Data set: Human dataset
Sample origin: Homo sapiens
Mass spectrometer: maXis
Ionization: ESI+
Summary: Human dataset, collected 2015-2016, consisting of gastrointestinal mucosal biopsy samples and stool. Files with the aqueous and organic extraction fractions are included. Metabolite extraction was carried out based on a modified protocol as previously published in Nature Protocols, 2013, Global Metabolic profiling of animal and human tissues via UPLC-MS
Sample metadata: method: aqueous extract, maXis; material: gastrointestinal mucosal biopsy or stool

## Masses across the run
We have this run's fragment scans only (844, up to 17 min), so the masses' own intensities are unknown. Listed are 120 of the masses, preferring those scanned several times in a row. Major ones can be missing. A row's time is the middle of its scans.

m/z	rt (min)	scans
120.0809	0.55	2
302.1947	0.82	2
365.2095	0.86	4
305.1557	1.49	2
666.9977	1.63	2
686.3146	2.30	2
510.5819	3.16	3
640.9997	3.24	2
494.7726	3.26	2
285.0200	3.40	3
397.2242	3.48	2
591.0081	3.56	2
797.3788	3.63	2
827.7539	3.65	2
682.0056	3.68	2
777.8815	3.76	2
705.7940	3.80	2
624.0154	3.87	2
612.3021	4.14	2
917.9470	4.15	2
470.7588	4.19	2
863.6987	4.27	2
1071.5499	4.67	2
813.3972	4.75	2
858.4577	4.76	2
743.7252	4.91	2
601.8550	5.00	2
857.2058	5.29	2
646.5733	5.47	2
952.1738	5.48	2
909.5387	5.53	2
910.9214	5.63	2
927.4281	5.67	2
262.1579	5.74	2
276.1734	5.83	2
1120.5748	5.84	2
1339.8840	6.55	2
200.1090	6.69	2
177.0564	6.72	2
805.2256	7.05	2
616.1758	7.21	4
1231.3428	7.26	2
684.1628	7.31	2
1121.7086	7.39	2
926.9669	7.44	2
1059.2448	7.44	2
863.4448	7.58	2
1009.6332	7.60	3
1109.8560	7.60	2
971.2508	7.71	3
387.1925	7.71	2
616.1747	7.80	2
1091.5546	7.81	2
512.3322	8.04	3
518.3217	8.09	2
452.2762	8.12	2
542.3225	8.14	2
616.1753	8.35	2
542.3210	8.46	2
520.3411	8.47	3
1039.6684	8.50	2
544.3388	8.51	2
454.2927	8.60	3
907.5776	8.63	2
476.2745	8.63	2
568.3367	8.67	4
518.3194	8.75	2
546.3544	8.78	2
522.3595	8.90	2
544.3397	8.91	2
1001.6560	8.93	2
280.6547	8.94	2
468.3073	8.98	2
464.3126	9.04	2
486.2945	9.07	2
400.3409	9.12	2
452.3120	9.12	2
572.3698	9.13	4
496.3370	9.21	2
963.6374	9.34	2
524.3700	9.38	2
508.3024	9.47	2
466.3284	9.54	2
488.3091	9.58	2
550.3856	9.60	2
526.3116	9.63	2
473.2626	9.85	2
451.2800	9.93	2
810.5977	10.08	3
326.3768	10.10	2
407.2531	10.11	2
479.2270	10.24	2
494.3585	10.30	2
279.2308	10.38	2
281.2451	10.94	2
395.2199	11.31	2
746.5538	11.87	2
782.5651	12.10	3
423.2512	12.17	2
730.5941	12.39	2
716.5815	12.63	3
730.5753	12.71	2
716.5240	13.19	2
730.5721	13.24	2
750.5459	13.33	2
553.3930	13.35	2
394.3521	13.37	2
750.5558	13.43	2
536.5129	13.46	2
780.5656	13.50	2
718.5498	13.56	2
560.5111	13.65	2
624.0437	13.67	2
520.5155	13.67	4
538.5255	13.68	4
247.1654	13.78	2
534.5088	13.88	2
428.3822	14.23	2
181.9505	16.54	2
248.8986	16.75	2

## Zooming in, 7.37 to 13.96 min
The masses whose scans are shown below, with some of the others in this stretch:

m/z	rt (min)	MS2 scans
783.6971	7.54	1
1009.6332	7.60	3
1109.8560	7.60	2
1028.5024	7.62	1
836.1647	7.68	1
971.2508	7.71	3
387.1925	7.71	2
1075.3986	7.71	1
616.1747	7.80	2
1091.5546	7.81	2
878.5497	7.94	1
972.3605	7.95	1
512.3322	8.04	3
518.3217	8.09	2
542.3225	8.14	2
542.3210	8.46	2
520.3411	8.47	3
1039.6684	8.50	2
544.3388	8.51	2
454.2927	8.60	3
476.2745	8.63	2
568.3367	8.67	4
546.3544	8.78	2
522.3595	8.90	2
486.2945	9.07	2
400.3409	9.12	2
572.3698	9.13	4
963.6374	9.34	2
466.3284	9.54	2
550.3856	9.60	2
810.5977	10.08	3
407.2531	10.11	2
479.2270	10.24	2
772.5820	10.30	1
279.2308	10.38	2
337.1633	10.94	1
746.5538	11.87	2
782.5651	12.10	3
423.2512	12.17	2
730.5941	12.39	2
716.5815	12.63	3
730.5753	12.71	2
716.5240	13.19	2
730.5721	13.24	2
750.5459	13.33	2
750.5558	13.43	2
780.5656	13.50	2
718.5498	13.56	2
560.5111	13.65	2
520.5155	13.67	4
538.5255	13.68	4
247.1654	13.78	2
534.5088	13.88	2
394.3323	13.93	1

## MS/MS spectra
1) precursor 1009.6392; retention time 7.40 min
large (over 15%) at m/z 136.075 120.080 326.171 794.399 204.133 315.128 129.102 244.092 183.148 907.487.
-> Unassigned.

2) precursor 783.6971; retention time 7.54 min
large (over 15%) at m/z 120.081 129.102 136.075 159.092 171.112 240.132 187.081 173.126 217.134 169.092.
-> Not annotated.

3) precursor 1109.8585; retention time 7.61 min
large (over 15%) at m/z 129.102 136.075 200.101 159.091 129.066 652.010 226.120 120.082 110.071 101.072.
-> Small ions: 159.091 C10H11N2+, 101.072 C4H9N2O+. Commonly read as 159.091 (tryptophan immonium), though other structures fit.

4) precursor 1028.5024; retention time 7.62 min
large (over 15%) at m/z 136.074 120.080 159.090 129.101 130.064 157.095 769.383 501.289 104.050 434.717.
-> Small ions: 104.050 C7H6N+.

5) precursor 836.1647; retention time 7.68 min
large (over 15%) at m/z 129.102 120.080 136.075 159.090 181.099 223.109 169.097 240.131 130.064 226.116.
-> Small ions: 130.064 C9H8N+. Commonly read as 130.064 (indole methylene), though other structures fit.

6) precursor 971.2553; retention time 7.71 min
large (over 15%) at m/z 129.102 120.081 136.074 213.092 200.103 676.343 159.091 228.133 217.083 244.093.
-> Small ions: 159.091 C10H11N2+. Commonly read as 159.091 (tryptophan immonium), though other structures fit.

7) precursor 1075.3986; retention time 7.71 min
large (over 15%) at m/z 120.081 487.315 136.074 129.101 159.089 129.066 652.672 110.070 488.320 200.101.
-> Unknown.

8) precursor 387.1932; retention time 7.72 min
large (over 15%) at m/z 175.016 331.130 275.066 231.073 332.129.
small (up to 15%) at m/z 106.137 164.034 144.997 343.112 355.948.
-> Ion formula probably C21H27N2O5+. A better scan would help confirm this. Much of the strong signal is not assigned to this ion.

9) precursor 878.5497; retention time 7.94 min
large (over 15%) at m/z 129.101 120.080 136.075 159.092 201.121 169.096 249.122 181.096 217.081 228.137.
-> Unknown.

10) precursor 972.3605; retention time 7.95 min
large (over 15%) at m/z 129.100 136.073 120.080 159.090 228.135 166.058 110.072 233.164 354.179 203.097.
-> Not annotated.

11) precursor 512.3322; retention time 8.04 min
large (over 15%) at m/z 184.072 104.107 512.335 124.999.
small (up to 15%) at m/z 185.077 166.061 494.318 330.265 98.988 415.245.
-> Tentatively the lipid LPC 16:0;O (C24H50NO8P, [M+H]+).
Peak formulas, by exact mass: m/z 512.335 precursor; m/z 184.072 C5H15NO4P+; m/z 166.061 C5H13NO3P+; m/z 124.999 C2H6O4P+; m/z 104.107 C5H14NO+

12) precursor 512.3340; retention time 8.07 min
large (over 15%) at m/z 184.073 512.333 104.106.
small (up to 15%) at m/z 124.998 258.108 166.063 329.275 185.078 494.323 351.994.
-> Likely formula C24H50NO8P ([M+H]+, ion C24H51NO8P+).
Peak formulas, by exact mass: m/z 512.333 precursor; m/z 494.323 C24H49NO7P+; m/z 258.108 C8H21NO6P+; m/z 184.073 C5H15NO4P+; m/z 166.063 C5H13NO3P+; m/z 104.106 C5H14NO+

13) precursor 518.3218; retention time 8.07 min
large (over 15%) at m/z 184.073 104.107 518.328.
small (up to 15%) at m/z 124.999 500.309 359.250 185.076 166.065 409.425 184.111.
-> Likely formula C26H48NO7P ([M+H]+, ion C26H49NO7P+). Class: Glycerophospholipids.
Peak formulas, by exact mass: m/z 518.328 precursor; m/z 500.309 C26H47NO6P+; m/z 184.073 C5H15NO4P+; m/z 166.065 C12H8N+; m/z 124.999 C2H6O4P+; m/z 104.107 C5H14NO+

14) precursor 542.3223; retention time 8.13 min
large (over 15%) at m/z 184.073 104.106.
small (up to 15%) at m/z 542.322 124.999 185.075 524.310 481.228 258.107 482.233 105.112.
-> Likely the lipid LPC 20:5 (C28H48NO7P, [M+H]+).
Peak formulas, by exact mass: m/z 542.322 precursor; m/z 184.073 C5H15NO4P+; m/z 124.999 C2H6O4P+; m/z 104.106 C5H14NO+

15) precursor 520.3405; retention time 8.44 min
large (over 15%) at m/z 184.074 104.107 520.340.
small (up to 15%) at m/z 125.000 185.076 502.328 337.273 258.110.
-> Fragments are those of a lysophosphatidylcholine. Mass fits LPC 18:2, C26H50NO7P, as [M+H]+.
Peak formulas, by exact mass: m/z 520.340 precursor; m/z 125.000 C2H6O4P+; m/z 104.107 C5H14NO+

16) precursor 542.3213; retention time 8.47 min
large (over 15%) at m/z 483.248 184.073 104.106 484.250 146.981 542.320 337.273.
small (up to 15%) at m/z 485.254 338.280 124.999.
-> Comes out with scan 15, and together they fit one molecule, C26H50NO7P, as [M+H]+ there and [M+Na]+ here. Likely the lipid LPC 18:2 (C26H50NO7P, [M+Na]+).
Peak formulas, by exact mass: m/z 542.320 precursor; m/z 483.248 C23H41NaO7P+; m/z 337.273 C21H37O3+; m/z 146.981 C2H5NaO4P+; m/z 104.106 C5H14NO+

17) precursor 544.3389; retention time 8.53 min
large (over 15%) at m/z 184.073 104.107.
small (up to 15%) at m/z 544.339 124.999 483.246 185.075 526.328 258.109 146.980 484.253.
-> Likely the lipid LPC 20:4 (C28H50NO7P, [M+H]+).
Peak formulas, by exact mass: m/z 544.339 precursor; m/z 184.073 C5H15NO4P+; m/z 124.999 C2H6O4P+; m/z 104.107 C5H14NO+

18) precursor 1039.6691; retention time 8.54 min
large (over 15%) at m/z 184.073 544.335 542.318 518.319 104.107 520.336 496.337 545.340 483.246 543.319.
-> Appears at about the same time as scan 15, and the two masses fit one molecule, C26H50NO7P, as [M+H]+ there and [2M+H]+ here. Tentatively the lipid LPC 18:2 (C26H50NO7P, [2M+H]+). Another ion of the same compound would help confirm this.
Peak formulas, by exact mass: m/z 184.073 C5H15NO4P+; m/z 104.107 C5H14NO+

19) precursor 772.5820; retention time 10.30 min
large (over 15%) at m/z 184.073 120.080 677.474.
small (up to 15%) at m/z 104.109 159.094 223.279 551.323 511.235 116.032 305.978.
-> Ion formula probably C43H83NO8P+.

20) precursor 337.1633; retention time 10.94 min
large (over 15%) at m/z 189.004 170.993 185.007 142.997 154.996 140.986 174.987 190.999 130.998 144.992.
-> Likely metal adduct ion.

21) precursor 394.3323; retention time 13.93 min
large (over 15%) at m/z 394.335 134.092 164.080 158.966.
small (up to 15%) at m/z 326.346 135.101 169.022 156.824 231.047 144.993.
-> Small ions: 135.101 C6H15O3+.

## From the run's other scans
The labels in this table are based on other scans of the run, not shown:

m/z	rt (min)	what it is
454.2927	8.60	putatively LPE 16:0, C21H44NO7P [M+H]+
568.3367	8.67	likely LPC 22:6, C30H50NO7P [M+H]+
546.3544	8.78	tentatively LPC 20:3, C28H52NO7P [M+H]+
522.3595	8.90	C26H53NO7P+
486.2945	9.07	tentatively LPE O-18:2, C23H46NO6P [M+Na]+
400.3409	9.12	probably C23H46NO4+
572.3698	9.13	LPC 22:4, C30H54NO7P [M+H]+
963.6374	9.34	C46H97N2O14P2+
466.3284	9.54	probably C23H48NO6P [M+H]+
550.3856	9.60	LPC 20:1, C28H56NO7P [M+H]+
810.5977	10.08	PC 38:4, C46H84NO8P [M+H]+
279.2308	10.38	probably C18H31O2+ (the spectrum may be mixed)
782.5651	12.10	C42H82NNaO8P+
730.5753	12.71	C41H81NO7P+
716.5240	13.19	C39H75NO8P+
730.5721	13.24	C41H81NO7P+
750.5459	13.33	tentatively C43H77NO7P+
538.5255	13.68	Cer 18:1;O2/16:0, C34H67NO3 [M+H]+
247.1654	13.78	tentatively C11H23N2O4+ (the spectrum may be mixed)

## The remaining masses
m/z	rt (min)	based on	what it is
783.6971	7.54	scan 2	unknown
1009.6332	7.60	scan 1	unknown
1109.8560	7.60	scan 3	unknown
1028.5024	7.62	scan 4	unknown
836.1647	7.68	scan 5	unknown
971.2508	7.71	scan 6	unknown
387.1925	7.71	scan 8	tentatively C21H27N2O5+ (the spectrum may be mixed)
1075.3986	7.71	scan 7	unknown
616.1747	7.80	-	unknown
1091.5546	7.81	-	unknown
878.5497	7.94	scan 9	unknown
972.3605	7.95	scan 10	unknown
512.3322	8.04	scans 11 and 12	tentatively LPC 16:0;O, C24H50NO8P [M+H]+
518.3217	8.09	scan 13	probably C26H48NO7P [M+H]+
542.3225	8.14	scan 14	likely LPC 20:5, C28H48NO7P [M+H]+
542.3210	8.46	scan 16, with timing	probably [M+Na]+ of the molecule that gives 520.3411 (LPC 18:2)
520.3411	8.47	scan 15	LPC 18:2, C26H50NO7P [M+H]+
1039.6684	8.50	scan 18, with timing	probably [2M+H]+ of the molecule that gives 520.3411 (LPC 18:2)
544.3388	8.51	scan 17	likely LPC 20:4, C28H50NO7P [M+H]+
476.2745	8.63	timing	probably [M+Na]+ of the molecule that gives 454.2927 (putatively LPE 16:0)
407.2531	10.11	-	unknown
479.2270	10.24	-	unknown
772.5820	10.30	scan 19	tentatively C43H83NO8P+
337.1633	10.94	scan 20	probably a metal adduct ion
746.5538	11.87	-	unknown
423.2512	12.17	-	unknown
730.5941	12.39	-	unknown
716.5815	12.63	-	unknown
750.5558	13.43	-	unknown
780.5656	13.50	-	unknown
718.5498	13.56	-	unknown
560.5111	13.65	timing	probably [M+Na]+ of the molecule that gives 538.5255 (Cer 18:1;O2/16:0)
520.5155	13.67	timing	probably [M+H-H2O]+ of the molecule that gives 538.5255 (Cer 18:1;O2/16:0)
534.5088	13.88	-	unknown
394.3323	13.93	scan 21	unknown

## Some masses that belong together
- At 8.47 min, 3 masses probably come from one molecule, LPC 18:2 (C26H50NO7P): 520.3411 [M+H]+, 542.3210 [M+Na]+ and 1039.6684 [2M+H]+.
- At 8.60 min, 2 masses probably come from one molecule, putatively LPE 16:0 (C21H44NO7P): 454.2927 [M+H]+ and 476.2745 [M+Na]+.
- At 13.68 min, 3 masses probably come from one molecule, Cer 18:1;O2/16:0 (C34H67NO3): 538.5255 [M+H]+, 560.5111 [M+Na]+ and 520.5155 [M+H-H2O]+.